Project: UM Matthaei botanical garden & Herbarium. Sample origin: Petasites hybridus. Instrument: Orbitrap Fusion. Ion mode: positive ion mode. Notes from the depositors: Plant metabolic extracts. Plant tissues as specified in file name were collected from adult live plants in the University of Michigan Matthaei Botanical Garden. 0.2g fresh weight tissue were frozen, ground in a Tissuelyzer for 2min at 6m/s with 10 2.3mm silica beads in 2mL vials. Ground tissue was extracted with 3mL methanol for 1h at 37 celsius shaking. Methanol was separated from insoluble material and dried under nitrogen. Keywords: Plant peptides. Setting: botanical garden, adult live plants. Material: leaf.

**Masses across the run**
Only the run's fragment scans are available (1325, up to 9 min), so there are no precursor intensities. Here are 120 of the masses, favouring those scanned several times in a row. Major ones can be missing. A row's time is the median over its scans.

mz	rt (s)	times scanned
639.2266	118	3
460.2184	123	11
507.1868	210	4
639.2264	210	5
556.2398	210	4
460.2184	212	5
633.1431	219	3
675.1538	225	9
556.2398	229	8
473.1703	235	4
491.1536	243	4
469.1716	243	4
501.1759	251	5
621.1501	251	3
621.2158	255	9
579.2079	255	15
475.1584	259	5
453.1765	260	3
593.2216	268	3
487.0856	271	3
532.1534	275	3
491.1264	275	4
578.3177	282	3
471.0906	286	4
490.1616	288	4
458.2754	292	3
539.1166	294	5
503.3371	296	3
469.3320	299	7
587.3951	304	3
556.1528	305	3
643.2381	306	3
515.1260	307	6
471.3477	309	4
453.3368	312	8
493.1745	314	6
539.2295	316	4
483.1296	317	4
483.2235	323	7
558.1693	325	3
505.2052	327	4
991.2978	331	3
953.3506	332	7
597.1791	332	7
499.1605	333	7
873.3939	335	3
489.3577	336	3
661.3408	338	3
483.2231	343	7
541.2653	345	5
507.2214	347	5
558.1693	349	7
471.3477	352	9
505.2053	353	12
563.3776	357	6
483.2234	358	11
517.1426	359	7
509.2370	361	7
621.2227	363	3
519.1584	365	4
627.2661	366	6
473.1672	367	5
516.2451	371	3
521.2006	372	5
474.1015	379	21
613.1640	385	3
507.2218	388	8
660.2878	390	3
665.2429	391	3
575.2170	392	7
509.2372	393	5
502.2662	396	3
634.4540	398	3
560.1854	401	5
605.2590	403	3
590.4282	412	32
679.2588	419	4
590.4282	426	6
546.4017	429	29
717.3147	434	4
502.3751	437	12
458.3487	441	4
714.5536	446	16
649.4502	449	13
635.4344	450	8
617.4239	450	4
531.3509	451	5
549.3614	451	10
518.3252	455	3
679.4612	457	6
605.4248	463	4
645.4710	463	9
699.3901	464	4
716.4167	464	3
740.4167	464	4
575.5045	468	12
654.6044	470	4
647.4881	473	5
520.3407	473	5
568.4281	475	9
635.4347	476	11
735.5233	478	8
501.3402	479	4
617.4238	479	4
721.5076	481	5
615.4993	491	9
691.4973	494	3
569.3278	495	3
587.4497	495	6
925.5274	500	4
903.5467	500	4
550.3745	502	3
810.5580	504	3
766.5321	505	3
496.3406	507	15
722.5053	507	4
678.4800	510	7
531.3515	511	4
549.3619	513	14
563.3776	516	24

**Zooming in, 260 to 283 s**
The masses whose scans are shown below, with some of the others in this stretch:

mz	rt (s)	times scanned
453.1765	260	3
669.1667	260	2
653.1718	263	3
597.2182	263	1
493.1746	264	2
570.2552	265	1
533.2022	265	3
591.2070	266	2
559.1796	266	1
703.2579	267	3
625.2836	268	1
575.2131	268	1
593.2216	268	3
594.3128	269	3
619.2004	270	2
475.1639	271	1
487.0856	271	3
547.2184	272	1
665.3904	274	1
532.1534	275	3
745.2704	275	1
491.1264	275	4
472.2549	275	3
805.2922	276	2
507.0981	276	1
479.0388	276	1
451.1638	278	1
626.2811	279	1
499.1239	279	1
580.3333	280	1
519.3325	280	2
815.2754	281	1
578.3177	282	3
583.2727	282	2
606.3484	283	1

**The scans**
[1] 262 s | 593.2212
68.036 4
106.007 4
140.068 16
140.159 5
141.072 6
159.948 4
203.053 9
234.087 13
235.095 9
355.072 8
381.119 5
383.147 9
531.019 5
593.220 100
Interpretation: Ion formula C27H38NaO13+; adduct and structure open. A better scan would help confirm this.

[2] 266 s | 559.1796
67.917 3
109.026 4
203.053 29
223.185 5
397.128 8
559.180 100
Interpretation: Ion formula C26H32NaO12+; adduct and structure open.
Possible structures for C26H32O12 [M+Na]+ (probability):
- COc1cc(CC2C(=O)OCC2C(OC2OC(CO)C(O)C(O)C2O)c2ccc(O)c(OC)c2)ccc1O (6%)
- O=C(C(c1ccccc1)c1ccccc1)C1(O)OC(CO)C(OC2OC(CO)C(O)C(O)C2O)C(O)C1O (4%)
- not listed (90%)
Annotated peaks:
- 109.026 C4H6NaO2+
- 203.053 C6H12NaO6+
- 559.180 C26H32NaO12+ precursor

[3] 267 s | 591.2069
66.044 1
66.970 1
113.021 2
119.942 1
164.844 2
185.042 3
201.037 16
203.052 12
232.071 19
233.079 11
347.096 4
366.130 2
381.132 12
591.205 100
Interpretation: C27H36NaO13+; most likely C27H36O13 as [M+Na]+. No structure assigned.
Possible structures for C27H36O13 [M+Na]+ (probability):
- Guaiacylglycerol beta-sinapyl ether 7-O-glucoside, COc1cc(C(OC2OC(CO)C(O)C(O)C2O)C(CO)Oc2c(OC)cc(C=CCO)cc2OC)ccc1O (46%)
- COc1cc(C=CCO)ccc1OC(CO)C(OC1OC(CO)C(O)C(O)C1O)c1cc(OC)c(O)c(OC)c1 (13%)
- Citrusin B, COc1cc(C(O)C(CO)Oc2c(OC)cc(C=CCO)cc2OC)ccc1OC1OC(CO)C(O)C(O)C1O (6%)
- not listed (35%)
Annotated peaks:
- 113.021 C3H6NaO3+
- 185.042 C6H10NaO5+
- 201.037 C6H10NaO6+
- 203.052 C6H12NaO6+
- 232.071 C11H13NaO4+•
- 233.079 C11H14NaO4+
- 347.096 C12H20NaO10+
- 366.130 C16H23NaO8+•
- 381.132 C20H22NaO6+
- 591.205 C27H36NaO13+ precursor

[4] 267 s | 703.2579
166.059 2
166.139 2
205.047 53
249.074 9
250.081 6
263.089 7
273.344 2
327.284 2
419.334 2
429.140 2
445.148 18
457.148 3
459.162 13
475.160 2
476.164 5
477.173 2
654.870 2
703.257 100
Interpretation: C33H44NaO15+; most likely C33H44O15 as [M+Na]+. No structure assigned.
Possible structures for C33H44O15 [M+Na]+ (probability):
- COc1cc(C(O)C(CO)Oc2c(OC)cc(C(O)C(CO)Oc3c(OC)cc(CC(O)CO)cc3OC)cc2OC)cc(OC)c1O (in silico) (11%)
- not listed (89%)
Annotated peaks:
- 205.047 C9H10NaO4+
- 249.074 C11H14NaO5+
- 250.081 C11H15NaO5+•
- 263.089 C12H16NaO5+
- 445.148 C21H26NaO9+
- 457.148 C22H26NaO9+
- 459.162 C22H28NaO9+
- 477.173 C22H30NaO10+
- 703.257 C33H44NaO15+ precursor

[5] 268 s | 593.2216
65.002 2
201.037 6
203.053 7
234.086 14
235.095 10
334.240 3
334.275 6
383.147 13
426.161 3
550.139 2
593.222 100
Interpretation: [M+Na]+ of C27H38O13; a weak lead is Rourinoside, COc1cc(C(OC2OC(CO)C(O)C(O)C2O)C(CO)Oc2c(OC)cc(CCCO)cc2OC)ccc1O or something close to it. Class: Lignan glycosides.
Possible structures for C27H38O13 [M+Na]+ (probability):
- Rourinoside, COc1cc(C(OC2OC(CO)C(O)C(O)C2O)C(CO)Oc2c(OC)cc(CCCO)cc2OC)ccc1O (42%)
- not listed (58%)
Annotated peaks:
- 65.002 C4HO+
- 201.037 C6H10NaO6+
- 203.053 C6H12NaO6+
- 234.086 C11H15NaO4+•
- 235.095 C11H16NaO4+
- 383.147 C20H24NaO6+
- 593.222 C27H38NaO13+ precursor

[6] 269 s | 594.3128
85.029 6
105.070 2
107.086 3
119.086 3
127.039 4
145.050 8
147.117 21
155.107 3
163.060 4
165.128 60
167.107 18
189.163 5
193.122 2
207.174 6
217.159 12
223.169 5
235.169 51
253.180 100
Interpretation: C27H48NO13+; most likely C27H44O13 as [M+NH4]+. No structure assigned.
Annotated peaks:
- 85.029 C4H5O2+
- 145.050 C6H9O4+
- 147.117 C11H15+
- 165.128 C11H17O+
- 167.107 C10H15O2+
- 189.163 C14H21+
- 207.174 C14H23O+
- 217.159 C15H21O+
- 223.169 C14H23O2+
- 235.169 C15H23O2+
- 253.180 C15H25O3+

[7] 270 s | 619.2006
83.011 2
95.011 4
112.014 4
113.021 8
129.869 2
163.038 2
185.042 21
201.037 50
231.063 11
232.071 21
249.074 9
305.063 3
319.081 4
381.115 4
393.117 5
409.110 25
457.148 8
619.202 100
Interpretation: C28H36NaO14+; most likely C28H36O14 as [M+Na]+. No structure assigned.
Annotated peaks:
- 83.011 C2H4NaO2+
- 95.011 C3H4NaO2+
- 113.021 C3H6NaO3+
- 163.038 C7H8NaO3+
- 185.042 C6H10NaO5+
- 201.037 C6H10NaO6+
- 231.063 C11H12NaO4+
- 232.071 C11H13NaO4+•
- 249.074 C11H14NaO5+
- 305.063 C13H14NaO7+
- 319.081 C14H16NaO7+
- 381.115 C16H22NaO9+
- 409.110 C17H22NaO10+
- 457.148 C22H26NaO9+
- 619.202 C28H36NaO14+ precursor

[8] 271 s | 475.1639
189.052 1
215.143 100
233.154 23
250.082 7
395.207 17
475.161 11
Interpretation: Ion formula C21H31O10S+; adduct and structure open. This ion alone may not settle the call.
Annotated peaks:
- 215.143 C15H19O+
- 233.154 C15H21O2+
- 395.207 C21H31O7+
- 475.161 C21H31O10S+ precursor

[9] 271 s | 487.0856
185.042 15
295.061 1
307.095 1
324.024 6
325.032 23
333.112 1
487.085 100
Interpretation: [M+Na]+ of C21H20O12; a weak lead is Hyperoside, O=c1c(OC2OC(CO)C(O)C(O)C2O)c(-c2ccc(O)c(O)c2)oc2cc(O)cc(O)c12 or something close to it. Class: Flavonoids.
Annotated peaks:
- 185.042 C6H10NaO5+
- 295.061 C17H11O5+
- 324.024 C15H9NaO7+•
- 325.032 C15H10NaO7+
- 487.085 C21H20NaO12+ precursor

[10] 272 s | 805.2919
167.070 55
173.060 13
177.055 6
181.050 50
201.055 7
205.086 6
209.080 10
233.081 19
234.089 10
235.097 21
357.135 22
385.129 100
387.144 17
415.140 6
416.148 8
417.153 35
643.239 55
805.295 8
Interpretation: Ion formula C39H49O18+; adduct and structure open. Class: Lignan glycosides.
Annotated peaks:
- 167.070 C9H11O3+
- 173.060 C11H9O2+
- 177.055 C10H9O3+
- 181.050 C9H9O4+
- 201.055 C12H9O3+
- 205.086 C12H13O3+
- 209.080 C11H13O4+
- 233.081 C13H13O4+
- 235.097 C13H15O4+
- 357.135 C20H21O6+
- 385.129 C21H21O7+
- 387.144 C21H23O7+
- 415.140 C22H23O8+
- 643.239 C33H39O13+
- 805.295 C39H49O18+ precursor

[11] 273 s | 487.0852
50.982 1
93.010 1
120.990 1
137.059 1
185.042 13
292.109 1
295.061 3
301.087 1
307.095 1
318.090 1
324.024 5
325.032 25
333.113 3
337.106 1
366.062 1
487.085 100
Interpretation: [M+Na]+ of C21H20O12; a weak lead is Hyperoside, O=c1c(OC2OC(CO)C(O)C(O)C2O)c(-c2ccc(O)c(O)c2)oc2cc(O)cc(O)c12 or something close to it. Class: Flavonoids.
Annotated peaks:
- 137.059 C8H9O2+
- 185.042 C6H10NaO5+
- 295.061 C17H11O5+
- 324.024 C15H9NaO7+•
- 325.032 C15H10NaO7+
- 337.106 C18H18NaO5+
- 487.085 C21H20NaO12+ precursor

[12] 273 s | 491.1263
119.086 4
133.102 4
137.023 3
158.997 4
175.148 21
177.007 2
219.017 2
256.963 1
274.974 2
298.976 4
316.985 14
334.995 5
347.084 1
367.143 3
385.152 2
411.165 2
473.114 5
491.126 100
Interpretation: Small ions: 133.102 C10H13+, 119.086 C9H11+.

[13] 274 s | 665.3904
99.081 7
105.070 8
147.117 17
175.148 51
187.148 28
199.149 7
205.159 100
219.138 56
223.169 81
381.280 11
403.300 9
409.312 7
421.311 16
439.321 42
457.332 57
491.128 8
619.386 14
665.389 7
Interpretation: Ion formula C36H57O11+; adduct and structure open.
Annotated peaks:
- 99.081 C6H11O+
- 105.070 C8H9+
- 147.117 C11H15+
- 175.148 C13H19+
- 187.148 C14H19+
- 199.149 C15H19+
- 205.159 C14H21O+
- 219.138 C14H19O2+
- 223.169 C14H23O2+
- 381.280 C26H37O2+
- 409.312 C28H41O2+
- 421.311 C29H41O2+
- 439.321 C29H43O3+
- 457.332 C29H45O4+
- 619.386 C35H55O9+
- 665.389 C36H57O11+ precursor

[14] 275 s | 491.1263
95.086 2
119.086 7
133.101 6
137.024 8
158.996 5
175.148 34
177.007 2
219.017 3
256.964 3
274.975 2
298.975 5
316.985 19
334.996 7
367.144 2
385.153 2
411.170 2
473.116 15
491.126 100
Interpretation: Losses from the precursor: H2O to 473.116. Small ions: 133.101 C10H13+, 119.086 C9H11+, 95.086 C7H11+.

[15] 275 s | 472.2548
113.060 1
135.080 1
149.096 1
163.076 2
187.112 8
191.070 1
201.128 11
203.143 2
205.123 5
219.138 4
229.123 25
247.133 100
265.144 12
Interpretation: C23H38NO9+; most likely C23H34O9 as [M+NH4]+. No structure assigned. Class: Prenol lipids.
Annotated peaks:
- 187.112 C13H15O+
- 201.128 C14H17O+
- 205.123 C13H17O2+
- 219.138 C14H19O2+
- 229.123 C15H17O2+
- 247.133 C15H19O3+
- 265.144 C15H21O4+

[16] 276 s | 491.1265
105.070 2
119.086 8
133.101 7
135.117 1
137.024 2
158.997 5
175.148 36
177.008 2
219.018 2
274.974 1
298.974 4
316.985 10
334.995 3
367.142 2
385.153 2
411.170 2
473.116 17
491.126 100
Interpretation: Losses from the precursor: H2O to 473.116. Small ions: 133.101 C10H13+, 119.086 C9H11+.

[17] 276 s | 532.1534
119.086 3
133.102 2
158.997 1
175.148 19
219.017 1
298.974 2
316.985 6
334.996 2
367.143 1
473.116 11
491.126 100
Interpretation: Tentative composition C26H27O12+. The selected precursor is its M+1 isotope peak.

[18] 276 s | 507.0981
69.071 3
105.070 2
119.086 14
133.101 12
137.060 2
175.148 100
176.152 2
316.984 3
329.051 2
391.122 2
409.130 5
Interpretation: Small ions: 133.101 C10H13+, 119.086 C9H11+.

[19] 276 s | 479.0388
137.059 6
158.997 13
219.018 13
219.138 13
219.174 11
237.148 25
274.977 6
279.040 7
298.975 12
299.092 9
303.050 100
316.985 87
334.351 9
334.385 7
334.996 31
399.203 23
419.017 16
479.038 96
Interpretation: Losses from the precursor: C2H4O2 to 419.017, C6H10O5 to 316.985, C6H12O6 to 298.975.

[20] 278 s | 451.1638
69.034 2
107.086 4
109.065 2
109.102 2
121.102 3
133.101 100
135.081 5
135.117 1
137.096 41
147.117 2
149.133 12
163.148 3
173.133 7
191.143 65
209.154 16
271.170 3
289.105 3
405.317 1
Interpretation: Tentative composition C19H31O10S+.
Annotated peaks:
- 107.086 C8H11+
- 133.101 C10H13+
- 135.081 C9H11O+
- 137.096 C9H13O+
- 149.133 C11H17+
- 173.133 C13H17+
- 191.143 C13H19O+
- 209.154 C13H21O2+

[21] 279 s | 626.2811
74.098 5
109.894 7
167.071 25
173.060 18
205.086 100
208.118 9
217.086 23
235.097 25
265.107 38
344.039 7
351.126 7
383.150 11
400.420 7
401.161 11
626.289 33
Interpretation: C30H44NO13+; most likely C30H40O13 as [M+NH4]+. No structure assigned. Class: Lignan glycosides.
Annotated peaks:
- 167.071 C9H11O3+
- 173.060 C11H9O2+
- 205.086 C12H13O3+
- 208.118 C8H18NO5+
- 217.086 C13H13O3+
- 235.097 C13H15O4+
- 265.107 C14H17O5+
- 401.161 C22H25O7+
- 626.289 C30H44NO13+ precursor

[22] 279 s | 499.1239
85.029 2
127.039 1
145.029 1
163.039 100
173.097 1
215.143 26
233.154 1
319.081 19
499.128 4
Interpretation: Isochlorogenic acid A, O=C(C=Cc1ccc(O)c(O)c1)OC1CC(O)(C(=O)O)CC(OC(=O)C=Cc2ccc(O)c(O)c2)C1O or a close isomer (C25H24O12, [M+H-H2O]+). Class: Organooxygen compounds.
Possible structures (probability):
- Isochlorogenic acid A, O=C(C=Cc1ccc(O)c(O)c1)OC1CC(O)(C(=O)O)CC(OC(=O)C=Cc2ccc(O)c(O)c2)C1O as [M+H-H2O]+ (50%)
- 3,4-di-O-caffeoylquinic acid, O=C(C=Cc1ccc(O)c(O)c1)OC1CC(O)(C(=O)O)CC(O)C1OC(=O)C=Cc1ccc(O)c(O)c1 as [M+H-H2O]+ (6%)
- Cynarin, O=C(C=Cc1ccc(O)c(O)c1)OC1CC(OC(=O)C=Cc2ccc(O)c(O)c2)(C(=O)O)CC(O)C1O as [M+H-H2O]+ (6%)
- 3,4-Dicaffeoyl-1,5-quinolactone, O=C(C=Cc1ccc(O)c(O)c1)OC1CC2(O)CC(OC2=O)C1OC(=O)C=Cc1ccc(O)c(O)c1 as [M+H]+ (5%)
- not listed (33%)
Annotated peaks:
- 163.039 C9H7O3+
- 319.081 C16H15O7+
- 499.128 C25H23O11+ precursor

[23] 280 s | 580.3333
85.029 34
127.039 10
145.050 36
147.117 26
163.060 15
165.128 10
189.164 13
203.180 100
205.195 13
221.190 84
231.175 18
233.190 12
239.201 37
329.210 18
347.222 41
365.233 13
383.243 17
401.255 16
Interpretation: C27H50NO12+; most likely C27H46O12 as [M+NH4]+. No structure assigned.
Annotated peaks:
- 85.029 C4H5O2+
- 127.039 C6H7O3+
- 145.050 C6H9O4+
- 147.117 C11H15+
- 163.060 C6H11O5+
- 165.128 C11H17O+
- 189.164 C14H21+
- 203.180 C15H23+
- 205.195 C15H25+
- 221.190 C15H25O+
- 231.175 C16H23O+
- 233.190 C16H25O+
- 239.201 C15H27O2+
- 383.243 C21H35O6+
- 401.255 C21H37O7+

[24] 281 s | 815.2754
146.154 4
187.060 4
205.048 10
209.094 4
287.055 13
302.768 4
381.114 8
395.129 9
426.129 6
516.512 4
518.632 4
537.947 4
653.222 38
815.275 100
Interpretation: Tentative composition C38H48NaO18+.
Annotated peaks:
- 187.060 C8H11O5+
- 205.048 C9H10NaO4+
- 209.094 C13H14NaO+
- 287.055 C15H11O6+
- 381.114 C25H17O4+
- 395.129 C26H19O4+
- 426.129 C21H23NaO8+•
- 653.222 C32H38NaO13+
- 815.275 C38H48NaO18+ precursor

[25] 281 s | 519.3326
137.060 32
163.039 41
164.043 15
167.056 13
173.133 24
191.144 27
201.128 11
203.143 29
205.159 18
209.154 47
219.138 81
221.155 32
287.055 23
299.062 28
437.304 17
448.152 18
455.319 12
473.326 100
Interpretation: [M+H]+ of C30H46O7; a weak lead is CC1(C)CCC2(C(=O)O)CCC3(C)C(=CCC4C5(C)CC(O)C(O)C(C)(C(=O)O)C5CCC43C)C2C1O or something close to it.
Annotated peaks:
- 137.060 C8H9O2+
- 163.039 C9H7O3+
- 167.056 C5H11O6+
- 173.133 C13H17+
- 191.144 C13H19O+
- 201.128 C14H17O+
- 203.143 C14H19O+
- 205.159 C14H21O+
- 209.154 C13H21O2+
- 219.138 C14H19O2+
- 221.155 C14H21O2+
- 437.304 C29H41O3+
- 473.326 C29H45O5+

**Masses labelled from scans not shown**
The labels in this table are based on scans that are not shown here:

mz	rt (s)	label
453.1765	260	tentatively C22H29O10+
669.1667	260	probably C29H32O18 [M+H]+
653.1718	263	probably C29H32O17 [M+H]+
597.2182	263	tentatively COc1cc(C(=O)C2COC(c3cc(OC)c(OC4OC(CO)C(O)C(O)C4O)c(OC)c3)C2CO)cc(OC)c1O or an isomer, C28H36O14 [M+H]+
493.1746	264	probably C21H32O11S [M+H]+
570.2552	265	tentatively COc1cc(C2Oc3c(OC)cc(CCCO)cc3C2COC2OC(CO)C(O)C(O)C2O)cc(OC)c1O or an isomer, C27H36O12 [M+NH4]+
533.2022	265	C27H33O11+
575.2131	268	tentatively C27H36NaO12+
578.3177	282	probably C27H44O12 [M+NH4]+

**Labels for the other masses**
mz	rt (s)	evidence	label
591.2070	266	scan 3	probably C27H36O13 [M+Na]+
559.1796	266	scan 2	C26H32NaO12+
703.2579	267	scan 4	probably C33H44O15 [M+Na]+
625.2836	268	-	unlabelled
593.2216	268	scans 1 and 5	tentatively Rourinoside or an isomer, C27H38O13 [M+Na]+
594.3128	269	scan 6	probably C27H44O13 [M+NH4]+
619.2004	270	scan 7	probably C28H36O14 [M+Na]+
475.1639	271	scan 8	probably C21H31O10S+
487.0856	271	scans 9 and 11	tentatively Hyperoside or an isomer, C21H20O12 [M+Na]+
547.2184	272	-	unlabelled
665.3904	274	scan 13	C36H57O11+
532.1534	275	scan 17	perhaps an isotope peak of C26H27O12+
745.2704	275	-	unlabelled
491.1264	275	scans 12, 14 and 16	unlabelled
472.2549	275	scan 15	probably C23H34O9 [M+NH4]+
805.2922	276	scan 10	C39H49O18+
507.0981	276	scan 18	unlabelled
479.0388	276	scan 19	unlabelled
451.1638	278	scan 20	tentatively C19H31O10S+
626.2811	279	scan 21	probably C30H40O13 [M+NH4]+
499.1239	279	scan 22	Isochlorogenic acid A or an isomer, C25H24O12 [M+H-H2O]+
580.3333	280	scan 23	probably C27H46O12 [M+NH4]+
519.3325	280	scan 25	tentatively CC1(C)CCC2(C(=O)O)CCC3(C)C(=CCC4C5(C)CC(O)C(O)C(C)(C(=O)O)C5CCC43C)C2C1O or an isomer, C30H46O7 [M+H]+
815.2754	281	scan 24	tentatively C38H48NaO18+
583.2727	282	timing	probably [M+Na]+ of the molecule that gives 578.3177 (C27H44O12)
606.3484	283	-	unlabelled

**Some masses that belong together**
- At 282 s, 2 masses probably come from one molecule, C27H44O12: 578.3177 [M+NH4]+ and 583.2727 [M+Na]+.